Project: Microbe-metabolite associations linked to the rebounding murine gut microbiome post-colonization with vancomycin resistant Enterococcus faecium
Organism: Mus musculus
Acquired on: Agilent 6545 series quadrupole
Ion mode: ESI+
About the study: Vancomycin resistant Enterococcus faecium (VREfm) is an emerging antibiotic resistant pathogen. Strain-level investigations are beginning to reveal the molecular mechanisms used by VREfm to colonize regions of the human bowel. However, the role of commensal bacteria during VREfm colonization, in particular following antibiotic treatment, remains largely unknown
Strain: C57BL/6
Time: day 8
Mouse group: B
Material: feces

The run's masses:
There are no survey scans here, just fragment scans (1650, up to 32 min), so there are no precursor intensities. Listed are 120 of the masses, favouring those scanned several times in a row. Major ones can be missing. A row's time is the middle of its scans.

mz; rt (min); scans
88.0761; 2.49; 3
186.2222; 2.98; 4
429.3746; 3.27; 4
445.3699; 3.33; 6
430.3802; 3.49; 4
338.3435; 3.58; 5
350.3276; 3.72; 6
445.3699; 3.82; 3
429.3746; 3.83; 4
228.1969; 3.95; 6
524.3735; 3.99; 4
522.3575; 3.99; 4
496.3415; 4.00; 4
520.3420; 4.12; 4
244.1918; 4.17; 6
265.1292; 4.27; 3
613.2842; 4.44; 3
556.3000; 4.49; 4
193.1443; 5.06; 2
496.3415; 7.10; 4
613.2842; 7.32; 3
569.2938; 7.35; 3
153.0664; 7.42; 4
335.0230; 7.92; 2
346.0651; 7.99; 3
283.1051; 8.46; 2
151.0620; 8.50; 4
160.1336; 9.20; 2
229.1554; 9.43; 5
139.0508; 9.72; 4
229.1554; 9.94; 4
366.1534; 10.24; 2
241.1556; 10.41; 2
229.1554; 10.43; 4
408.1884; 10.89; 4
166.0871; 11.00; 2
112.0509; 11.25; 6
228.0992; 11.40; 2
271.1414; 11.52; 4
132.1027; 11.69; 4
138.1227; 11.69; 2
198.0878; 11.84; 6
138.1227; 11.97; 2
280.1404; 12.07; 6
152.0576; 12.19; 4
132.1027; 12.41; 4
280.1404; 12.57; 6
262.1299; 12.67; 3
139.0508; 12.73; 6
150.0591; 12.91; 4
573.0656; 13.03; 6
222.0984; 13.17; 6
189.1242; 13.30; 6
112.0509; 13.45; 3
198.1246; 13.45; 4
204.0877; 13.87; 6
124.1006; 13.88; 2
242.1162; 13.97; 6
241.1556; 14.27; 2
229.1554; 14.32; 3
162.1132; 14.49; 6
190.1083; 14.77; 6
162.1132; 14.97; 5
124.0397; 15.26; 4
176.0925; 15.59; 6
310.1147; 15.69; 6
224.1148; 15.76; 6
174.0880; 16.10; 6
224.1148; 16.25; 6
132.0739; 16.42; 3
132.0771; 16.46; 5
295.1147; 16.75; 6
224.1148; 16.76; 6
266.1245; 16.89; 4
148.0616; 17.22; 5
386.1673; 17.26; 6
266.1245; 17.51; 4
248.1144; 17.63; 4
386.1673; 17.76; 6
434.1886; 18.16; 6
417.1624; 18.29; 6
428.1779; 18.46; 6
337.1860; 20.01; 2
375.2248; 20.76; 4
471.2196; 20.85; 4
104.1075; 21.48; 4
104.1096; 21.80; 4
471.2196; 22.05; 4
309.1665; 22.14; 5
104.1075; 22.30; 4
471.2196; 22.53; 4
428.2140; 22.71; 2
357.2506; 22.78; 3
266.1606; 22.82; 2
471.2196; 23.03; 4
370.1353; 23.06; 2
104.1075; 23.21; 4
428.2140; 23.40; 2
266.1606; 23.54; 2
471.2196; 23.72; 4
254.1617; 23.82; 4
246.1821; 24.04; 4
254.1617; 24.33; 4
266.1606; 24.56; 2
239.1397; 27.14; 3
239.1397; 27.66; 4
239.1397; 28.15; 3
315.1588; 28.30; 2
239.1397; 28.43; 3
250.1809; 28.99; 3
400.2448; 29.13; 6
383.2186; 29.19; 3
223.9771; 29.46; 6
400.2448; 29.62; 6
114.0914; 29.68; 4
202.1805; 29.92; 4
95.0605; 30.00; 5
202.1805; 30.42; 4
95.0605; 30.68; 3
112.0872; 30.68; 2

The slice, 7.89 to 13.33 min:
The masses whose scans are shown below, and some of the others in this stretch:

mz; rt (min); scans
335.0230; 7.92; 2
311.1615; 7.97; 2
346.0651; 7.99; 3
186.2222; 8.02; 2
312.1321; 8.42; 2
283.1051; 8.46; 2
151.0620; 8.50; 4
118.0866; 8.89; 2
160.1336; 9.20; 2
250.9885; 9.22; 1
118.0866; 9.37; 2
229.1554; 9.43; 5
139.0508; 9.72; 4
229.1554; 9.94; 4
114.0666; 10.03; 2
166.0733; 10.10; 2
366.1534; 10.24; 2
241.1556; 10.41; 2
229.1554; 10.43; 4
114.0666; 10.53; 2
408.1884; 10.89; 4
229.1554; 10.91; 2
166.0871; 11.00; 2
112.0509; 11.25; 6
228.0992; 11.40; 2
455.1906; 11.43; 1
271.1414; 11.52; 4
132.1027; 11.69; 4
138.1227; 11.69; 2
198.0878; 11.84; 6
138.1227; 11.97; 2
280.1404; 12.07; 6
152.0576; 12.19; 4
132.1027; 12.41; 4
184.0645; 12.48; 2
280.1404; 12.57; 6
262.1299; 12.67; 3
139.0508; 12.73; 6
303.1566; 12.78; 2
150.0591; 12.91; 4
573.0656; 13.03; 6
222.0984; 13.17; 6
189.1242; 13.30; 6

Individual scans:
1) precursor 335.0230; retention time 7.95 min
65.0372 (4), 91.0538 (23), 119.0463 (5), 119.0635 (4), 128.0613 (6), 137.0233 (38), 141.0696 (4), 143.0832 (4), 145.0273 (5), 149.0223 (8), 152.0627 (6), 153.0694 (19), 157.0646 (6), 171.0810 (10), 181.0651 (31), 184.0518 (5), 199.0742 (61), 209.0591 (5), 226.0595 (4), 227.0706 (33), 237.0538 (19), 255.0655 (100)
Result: The ion is C15H11O7S+. (p = 0.99).
Assigned peaks:
  91.0538: C7H7+
  137.0233: C7H5O3+
  141.0696: C11H9+
  145.0273: C9H5O2+
  149.0223: C8H5O3+
  153.0694: C12H9+
  157.0646: C11H9O+
  171.0810: C12H11O+
  181.0651: C13H9O+
  199.0742: C13H11O2+
  209.0591: C14H9O2+
  227.0706: C14H11O3+
  237.0538: C15H9O3+
  255.0655: C15H11O4+

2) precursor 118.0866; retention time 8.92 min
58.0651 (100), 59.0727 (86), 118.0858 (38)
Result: The ion is C5H12NO2+. (p = 1.00). Likely class: Carboxylic acids and derivatives.
Assigned peaks:
  58.0651: C3H8N+
  118.0858: C5H12NO2+ precursor

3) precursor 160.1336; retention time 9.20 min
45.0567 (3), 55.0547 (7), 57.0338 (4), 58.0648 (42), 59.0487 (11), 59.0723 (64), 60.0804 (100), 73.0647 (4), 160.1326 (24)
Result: The ion is C8H18NO2+. (p = 1.00).
Assigned peaks:
  55.0547: C4H7+
  57.0338: C3H5O+
  58.0648: C3H8N+
  59.0487: C3H7O+
  60.0804: C3H10N+
  160.1326: C8H18NO2+ precursor

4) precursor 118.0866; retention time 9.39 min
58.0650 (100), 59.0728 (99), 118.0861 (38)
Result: The ion is C5H12NO2+. (p = 1.00). Likely class: Carboxylic acids and derivatives.
Assigned peaks:
  58.0650: C3H8N+
  118.0861: C5H12NO2+ precursor

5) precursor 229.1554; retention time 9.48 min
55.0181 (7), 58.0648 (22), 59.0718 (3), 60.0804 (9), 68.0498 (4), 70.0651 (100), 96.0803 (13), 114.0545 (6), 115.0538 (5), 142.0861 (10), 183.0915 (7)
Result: The ion is C11H21N2O3+. (p = 0.99). Likely class: Carboxylic acids and derivatives.
Assigned peaks:
  55.0181: C3H3O+
  58.0648: C3H8N+
  60.0804: C3H10N+
  68.0498: C4H6N+
  70.0651: C4H8N+
  96.0803: C6H10N+
  114.0545: C5H8NO2+
  115.0538: C9H7+
  142.0861: C7H12NO2+

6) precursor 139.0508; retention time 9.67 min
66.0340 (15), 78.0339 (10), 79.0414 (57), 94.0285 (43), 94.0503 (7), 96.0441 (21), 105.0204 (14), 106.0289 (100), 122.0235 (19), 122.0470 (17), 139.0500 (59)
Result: C6H6N2O2, [M+H]+: Nicotinamide N-oxide or an isomer (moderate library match). c1(C(N)=O)ccc[n+]([O-])c1. Belongs to Pyridines and derivatives.
Assigned peaks:
  66.0340: C4H4N+
  78.0339: C5H4N+
  79.0414: C5H5N+•
  94.0285: C5H4NO+
  96.0441: C5H6NO+
  122.0235: C6H4NO2+
  122.0470: C6H6N2O+•
  139.0500: C6H7N2O2+ precursor

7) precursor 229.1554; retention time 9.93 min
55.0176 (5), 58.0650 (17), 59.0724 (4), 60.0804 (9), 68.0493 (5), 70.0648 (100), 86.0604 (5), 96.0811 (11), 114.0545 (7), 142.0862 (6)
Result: The ion is C11H21N2O3+. (p = 0.99). Likely class: Carboxylic acids and derivatives.
Assigned peaks:
  55.0176: C3H3O+
  58.0650: C3H8N+
  60.0804: C3H10N+
  68.0493: C4H6N+
  70.0648: C4H8N+
  86.0604: C4H8NO+
  96.0811: C6H10N+
  114.0545: C5H8NO2+
  142.0862: C7H12NO2+

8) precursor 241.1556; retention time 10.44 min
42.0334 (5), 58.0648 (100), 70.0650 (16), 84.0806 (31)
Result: The ion is C12H21N2O3+. (p = 1.00). Likely class: Carboxylic acids and derivatives.
Assigned peaks:
  42.0334: C2H4N+
  58.0648: C3H8N+
  70.0650: C4H8N+
  84.0806: C5H10N+

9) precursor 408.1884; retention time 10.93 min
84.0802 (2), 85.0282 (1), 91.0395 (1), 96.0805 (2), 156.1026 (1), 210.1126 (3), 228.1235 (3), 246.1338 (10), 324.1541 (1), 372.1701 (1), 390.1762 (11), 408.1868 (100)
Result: Best ion formula, uncertain: C17H30NO10+. (p = 0.73).
Assigned peaks:
  84.0802: C5H10N+
  85.0282: C4H5O2+
  91.0395: C3H7O3+
  96.0805: C6H10N+
  210.1126: C11H16NO3+
  228.1235: C11H18NO4+
  246.1338: C11H20NO5+
  390.1762: C17H28NO9+
  408.1868: C17H30NO10+ precursor

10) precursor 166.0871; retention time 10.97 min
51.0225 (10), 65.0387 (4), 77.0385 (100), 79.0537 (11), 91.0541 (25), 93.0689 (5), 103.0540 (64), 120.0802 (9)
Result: Phenylalanine, C9H11NO2, [M+H]+, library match (level 2). SMILES NC(Cc1ccccc1)C(=O)O.
Assigned peaks:
  51.0225: C4H3+
  65.0387: C5H5+
  77.0385: C6H5+ phenyl
  79.0537: C6H7+ from *c1ccccc1
  91.0541: C7H7+ benzyl/tropylium
  93.0689: C7H9+ from *Cc1ccccc1
  103.0540: C8H7+
  120.0802: C8H10N+ phenylalanine immonium

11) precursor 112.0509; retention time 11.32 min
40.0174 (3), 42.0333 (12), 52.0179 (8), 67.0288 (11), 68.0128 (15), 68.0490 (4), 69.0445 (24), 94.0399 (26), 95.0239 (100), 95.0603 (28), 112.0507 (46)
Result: Level 2: Cytosine | C4H5N3O | [M+H]+ | N=c1ccnc(O)[nH]1. (Organoheterocyclic compounds / Diazines).
Assigned peaks:
  40.0174: C2H2N+
  42.0333: C2H4N+
  52.0179: C3H2N+
  67.0288: C3H3N2+
  68.0128: C3H2NO+
  69.0445: C3H5N2+
  94.0399: C4H4N3+
  95.0239: C4H3N2O+
  112.0507: C4H6N3O+ precursor

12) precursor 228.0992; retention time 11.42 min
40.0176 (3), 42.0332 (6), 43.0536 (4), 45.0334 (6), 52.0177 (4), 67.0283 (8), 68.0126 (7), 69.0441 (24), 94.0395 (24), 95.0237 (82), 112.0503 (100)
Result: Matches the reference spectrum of Deoxycytidine. Formula C9H13N3O4, ion [M+H]+, structure N=c1ccn(C2CC(O)C(CO)O2)c(O)n1.
Assigned peaks:
  42.0332: C2H4N+
  43.0536: C3H7+
  45.0334: C2H5O+
  52.0177: C3H2N+
  67.0283: C3H3N2+
  68.0126: C3H2NO+
  69.0441: C3H5N2+
  94.0395: C4H4N3+
  95.0237: C4H3N2O+
  112.0503: C4H6N3O+ from *n1ccc(=N)nc1O

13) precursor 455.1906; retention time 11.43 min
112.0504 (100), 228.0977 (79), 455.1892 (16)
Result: Comes out with scan 12, and the two masses fit one molecule, C9H13N3O4, as [M+H]+ there and [2M+H]+ here. The ion is then C18H27N6O8+.
Assigned peaks:
  112.0504: C4H6N3O+
  228.0977: C9H14N3O4+
  455.1892: C18H27N6O8+ precursor

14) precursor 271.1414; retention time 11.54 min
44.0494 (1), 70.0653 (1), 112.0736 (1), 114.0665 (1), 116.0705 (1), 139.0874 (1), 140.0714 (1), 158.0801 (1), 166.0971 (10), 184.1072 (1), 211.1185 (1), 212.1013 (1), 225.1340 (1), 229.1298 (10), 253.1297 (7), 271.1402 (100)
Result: C11H19N4O4+; most likely C11H18N4O4 as [M+H]+. No structure assigned. (p = 0.96). Likely class: Carboxylic acids and derivatives.
Assigned peaks:
  44.0494: C2H6N+
  70.0653: C4H8N+
  114.0665: C4H8N3O+
  116.0705: C5H10NO2+
  158.0801: C7H12NO3+
  166.0971: C8H12N3O+
  184.1072: C8H14N3O2+
  211.1185: C9H15N4O2+
  225.1340: C10H17N4O2+
  229.1298: C9H17N4O3+
  253.1297: C11H17N4O3+
  271.1402: C11H19N4O4+ precursor
Ranked candidates for C11H18N4O4 [M+H]+:
  CC(=O)NC(CCCN=C1NC(=O)C(C)N1)C(=O)O (in silico), p=0.20
  not listed, p=0.80

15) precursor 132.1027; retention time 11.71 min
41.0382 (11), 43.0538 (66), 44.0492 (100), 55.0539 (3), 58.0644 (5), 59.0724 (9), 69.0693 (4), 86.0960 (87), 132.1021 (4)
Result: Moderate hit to Leucine, CC(C)CC(N)C(=O)O; C6H13NO2 as [M+H]+. The formula is firmer than the structure.
Assigned peaks:
  41.0382: C3H5+
  43.0538: C3H7+
  44.0492: C2H6N+
  69.0693: C5H9+
  86.0960: C5H12N+
  132.1021: C6H14NO2+ precursor

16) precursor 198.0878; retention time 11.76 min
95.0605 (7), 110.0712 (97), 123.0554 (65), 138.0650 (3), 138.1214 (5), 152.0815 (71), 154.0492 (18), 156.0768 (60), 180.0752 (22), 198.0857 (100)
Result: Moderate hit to N-Acetylhistidine, CC(=O)NC(Cc1c[nH]cn1)C(=O)O; C8H11N3O3 as [M+H]+. The formula is firmer than the structure.
Assigned peaks:
  95.0605: C5H7N2+
  110.0712: C5H8N3+
  152.0815: C7H10N3O+
  156.0768: C6H10N3O2+
  198.0857: C8H12N3O3+ precursor

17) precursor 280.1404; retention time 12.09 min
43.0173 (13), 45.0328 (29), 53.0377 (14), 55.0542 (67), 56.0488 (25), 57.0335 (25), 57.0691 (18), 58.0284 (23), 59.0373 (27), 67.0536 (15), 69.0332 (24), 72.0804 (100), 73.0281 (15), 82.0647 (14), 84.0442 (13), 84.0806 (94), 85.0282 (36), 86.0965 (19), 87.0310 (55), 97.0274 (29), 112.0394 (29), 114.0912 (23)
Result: C11H22NO7+; most likely C11H21NO7 as [M+H]+. No structure assigned. (p = 0.95).
Assigned peaks:
  43.0173: C2H3O+
  45.0328: C2H5O+
  53.0377: C4H5+
  55.0542: C4H7+
  56.0488: C3H6N+
  57.0335: C3H5O+
  57.0691: C4H9+
  58.0284: C2H4NO+
  67.0536: C5H7+
  69.0332: C4H5O+
  72.0804: C4H10N+
  73.0281: C3H5O2+
  82.0647: C5H8N+
  84.0442: C4H6NO+
  84.0806: C5H10N+
  85.0282: C4H5O2+
  86.0965: C5H12N+
  97.0274: C5H5O2+
  112.0394: C5H6NO2+
  114.0912: C6H12NO+
Ranked candidates for C11H21NO7 [M+H]+:
  CC(C)C(NCC(=O)C(O)C(O)C(O)CO)C(=O)O, p=0.10
  N-(1-deoxy-fructopyranos-1-yl)-valine betaine, CC(C)C(NCC1(O)OCC(O)C(O)C1O)C(=O)O, p=0.09
  N-(1-Deoxy-1-fructosyl)valine, CC(C)C(NCC1(O)OC(CO)C(O)C1O)C(=O)O, p=0.07
  not listed, p=0.74

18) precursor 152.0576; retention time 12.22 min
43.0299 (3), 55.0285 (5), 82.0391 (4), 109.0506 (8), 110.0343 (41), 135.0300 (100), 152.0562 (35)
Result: [M+H]+, C5H5N5O, Nc1nc(=O)c2[nH]cnc2[nH]1, guanine [level 2].
Assigned peaks:
  55.0285: C2H3N2+
  109.0506: C4H5N4+
  110.0343: C4H4N3O+
  135.0300: C5H3N4O+
  152.0562: C5H6N5O+ precursor

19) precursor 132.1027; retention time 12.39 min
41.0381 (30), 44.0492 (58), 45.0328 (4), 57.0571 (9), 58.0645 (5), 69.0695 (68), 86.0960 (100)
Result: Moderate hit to Isoleucine, CCC(C)C(N)C(=O)O; C6H13NO2 as [M+H]+. The formula is firmer than the structure. Alternative with the same formula: Norleucine (CCCCC(N)C(=O)O).
Assigned peaks:
  41.0381: C3H5+
  44.0492: C2H6N+
  45.0328: C2H5O+
  58.0645: C3H8N+
  69.0695: C5H9+
  86.0960: C5H12N+

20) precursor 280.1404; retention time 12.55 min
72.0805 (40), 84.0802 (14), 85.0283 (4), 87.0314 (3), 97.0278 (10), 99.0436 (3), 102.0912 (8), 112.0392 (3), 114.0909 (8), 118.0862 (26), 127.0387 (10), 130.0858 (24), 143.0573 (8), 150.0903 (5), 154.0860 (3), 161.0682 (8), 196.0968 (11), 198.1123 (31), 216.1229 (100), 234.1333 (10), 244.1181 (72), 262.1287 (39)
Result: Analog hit: a known compound | CC(C)(C)C(N)C(=O)OCC(=O)C(O)C(O)C(O)CO | [M+H]+ | delta -14.0157 | -CH2. That gives C11H21NO7 ([M+H]+). Suggests one CH2 fewer (demethylated form or lower homolog). The scaffold is a hypothesis.
Assigned peaks:
  72.0805: C4H10N+
  84.0802: C5H10N+
  85.0283: C4H5O2+
  97.0278: C5H5O2+
  102.0912: C5H12NO+
  114.0909: C6H12NO+
  118.0862: C5H12NO2+
  130.0858: C6H12NO2+
  150.0903: C9H12NO+
  154.0860: C8H12NO2+
  196.0968: C10H14NO3+
  198.1123: C10H16NO3+
  216.1229: C10H18NO4+
  234.1333: C10H20NO5+
  244.1181: C11H18NO5+
  262.1287: C11H20NO6+

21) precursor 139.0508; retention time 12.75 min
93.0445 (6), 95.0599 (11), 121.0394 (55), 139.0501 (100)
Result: [M+H]+ of Urocanic acid (C6H6N2O2); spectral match. c1nc(C=CC(=O)O)c[nH]1. (Organoheterocyclic compounds > Azoles).
Assigned peaks:
  93.0445: C5H5N2+
  95.0599: C5H7N2+
  121.0394: C6H5N2O+
  139.0501: C6H7N2O2+ precursor

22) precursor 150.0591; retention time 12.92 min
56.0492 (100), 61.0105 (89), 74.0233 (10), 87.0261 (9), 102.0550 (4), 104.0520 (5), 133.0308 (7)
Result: [M+H]+ of Methionine (C5H11NO2S); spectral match. CSCCC(N)C(=O)O.
Assigned peaks:
  56.0492: C3H6N+
  61.0105: C2H5S+
  74.0233: C2H4NO2+
  87.0261: C4H7S+
  102.0550: C4H8NO2+
  104.0520: C4H10NS+
  133.0308: C5H9O2S+

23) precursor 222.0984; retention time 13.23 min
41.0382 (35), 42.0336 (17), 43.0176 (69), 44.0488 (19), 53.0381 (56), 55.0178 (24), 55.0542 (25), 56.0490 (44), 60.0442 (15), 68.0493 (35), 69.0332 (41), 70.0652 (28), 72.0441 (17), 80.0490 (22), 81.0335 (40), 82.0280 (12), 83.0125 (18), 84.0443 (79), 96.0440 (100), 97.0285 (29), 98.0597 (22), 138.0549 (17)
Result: C8H16NO6+; most likely C8H15NO6 as [M+H]+. No structure assigned. (p = 1.00). Likely class: Organooxygen compounds.
Assigned peaks:
  41.0382: C3H5+
  42.0336: C2H4N+
  43.0176: C2H3O+
  44.0488: C2H6N+
  53.0381: C4H5+
  55.0178: C3H3O+
  55.0542: C4H7+
  56.0490: C3H6N+
  60.0442: C2H6NO+
  68.0493: C4H6N+
  69.0332: C4H5O+
  70.0652: C4H8N+
  72.0441: C3H6NO+
  80.0490: C5H6N+
  81.0335: C5H5O+
  82.0280: C4H4NO+
  83.0125: C4H3O2+
  84.0443: C4H6NO+
  96.0440: C5H6NO+
  97.0285: C5H5O2+
  98.0597: C5H8NO+
  138.0549: C7H8NO2+
Ranked candidates for C8H15NO6 [M+H]+:
  N-Acetyl-D-Mannosamine, CC(=O)NC(C=O)C(O)C(O)C(O)CO, p=0.19
  N-acetylglucosamine, CC(=O)NC1C(O)OC(CO)C(O)C1O, p=0.16
  not listed, p=0.65

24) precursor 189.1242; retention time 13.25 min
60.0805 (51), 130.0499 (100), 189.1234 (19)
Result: The ion is C8H17N2O3+. (p = 1.00).
Assigned peaks:
  60.0805: C3H10N+
  130.0499: C5H8NO3+
  189.1234: C8H17N2O3+ precursor
Ranked candidates for C8H16N2O3 [M+H]+:
  DIBOA tetrahexose, C[N+](C)(C)C(CCC(N)=O)C(=O)[O-], p=0.23
  (3-carboxy-2-formamidopropyl)-trimethylazanium, C[N+](C)(C)CC(CC(=O)[O-])NC=O, p=0.04
  not listed, p=0.73

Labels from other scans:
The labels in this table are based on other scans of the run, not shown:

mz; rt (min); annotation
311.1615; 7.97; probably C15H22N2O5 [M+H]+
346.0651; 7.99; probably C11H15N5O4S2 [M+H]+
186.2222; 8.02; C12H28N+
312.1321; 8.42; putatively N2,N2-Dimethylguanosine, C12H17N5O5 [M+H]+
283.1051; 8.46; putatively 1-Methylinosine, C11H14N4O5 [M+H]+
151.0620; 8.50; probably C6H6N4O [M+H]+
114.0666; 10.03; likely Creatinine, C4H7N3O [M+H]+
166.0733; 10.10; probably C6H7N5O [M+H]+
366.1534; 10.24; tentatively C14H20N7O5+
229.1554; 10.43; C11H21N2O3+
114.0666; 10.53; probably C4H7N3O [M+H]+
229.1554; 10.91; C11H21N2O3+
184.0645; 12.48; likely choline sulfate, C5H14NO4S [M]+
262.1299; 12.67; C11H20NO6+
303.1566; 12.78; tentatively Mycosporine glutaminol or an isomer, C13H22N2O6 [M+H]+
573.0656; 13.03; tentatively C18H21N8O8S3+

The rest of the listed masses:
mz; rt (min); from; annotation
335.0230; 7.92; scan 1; C15H11O7S+
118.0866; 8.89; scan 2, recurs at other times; C5H12NO2+ (perhaps background, or a peak's tail)
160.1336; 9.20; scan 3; C8H18NO2+
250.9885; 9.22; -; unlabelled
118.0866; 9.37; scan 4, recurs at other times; C5H12NO2+ (perhaps background, or a peak's tail)
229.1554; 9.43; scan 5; C11H21N2O3+
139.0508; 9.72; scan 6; tentatively Nicotinamide N-oxide or an isomer, C6H6N2O2 [M+H]+
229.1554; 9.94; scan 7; C11H21N2O3+
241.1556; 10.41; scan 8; C12H21N2O3+
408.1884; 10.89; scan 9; tentatively C17H30NO10+
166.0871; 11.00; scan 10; putatively Phenylalanine, C9H11NO2 [M+H]+
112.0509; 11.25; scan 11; putatively Cytosine, C4H5N3O [M+H]+
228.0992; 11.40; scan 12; putatively Deoxycytidine, C9H13N3O4 [M+H]+
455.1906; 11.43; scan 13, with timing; probably [2M+H]+ of the molecule that gives 228.0992 (putatively Deoxycytidine)
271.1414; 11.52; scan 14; probably C11H18N4O4 [M+H]+
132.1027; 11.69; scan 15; tentatively Leucine or an isomer, C6H13NO2 [M+H]+
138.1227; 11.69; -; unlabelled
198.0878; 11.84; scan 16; tentatively N-Acetylhistidine or an isomer, C8H11N3O3 [M+H]+
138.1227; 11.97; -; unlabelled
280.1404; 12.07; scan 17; probably C11H21NO7 [M+H]+
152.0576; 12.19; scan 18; putatively guanine, C5H5N5O [M+H]+
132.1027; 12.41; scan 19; tentatively Isoleucine or an isomer, C6H13NO2 [M+H]+
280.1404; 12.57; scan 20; probably C11H21NO7 [M+H]+
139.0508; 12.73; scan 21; putatively Urocanic acid, C6H6N2O2 [M+H]+
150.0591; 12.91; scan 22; putatively Methionine, C5H11NO2S [M+H]+
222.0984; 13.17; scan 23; probably C8H15NO6 [M+H]+
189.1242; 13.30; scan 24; C8H17N2O3+

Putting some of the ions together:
- At 11.40 min, 2 masses probably come from one molecule, putatively Deoxycytidine (C9H13N3O4): 228.0992 [M+H]+ and 455.1906 [2M+H]+.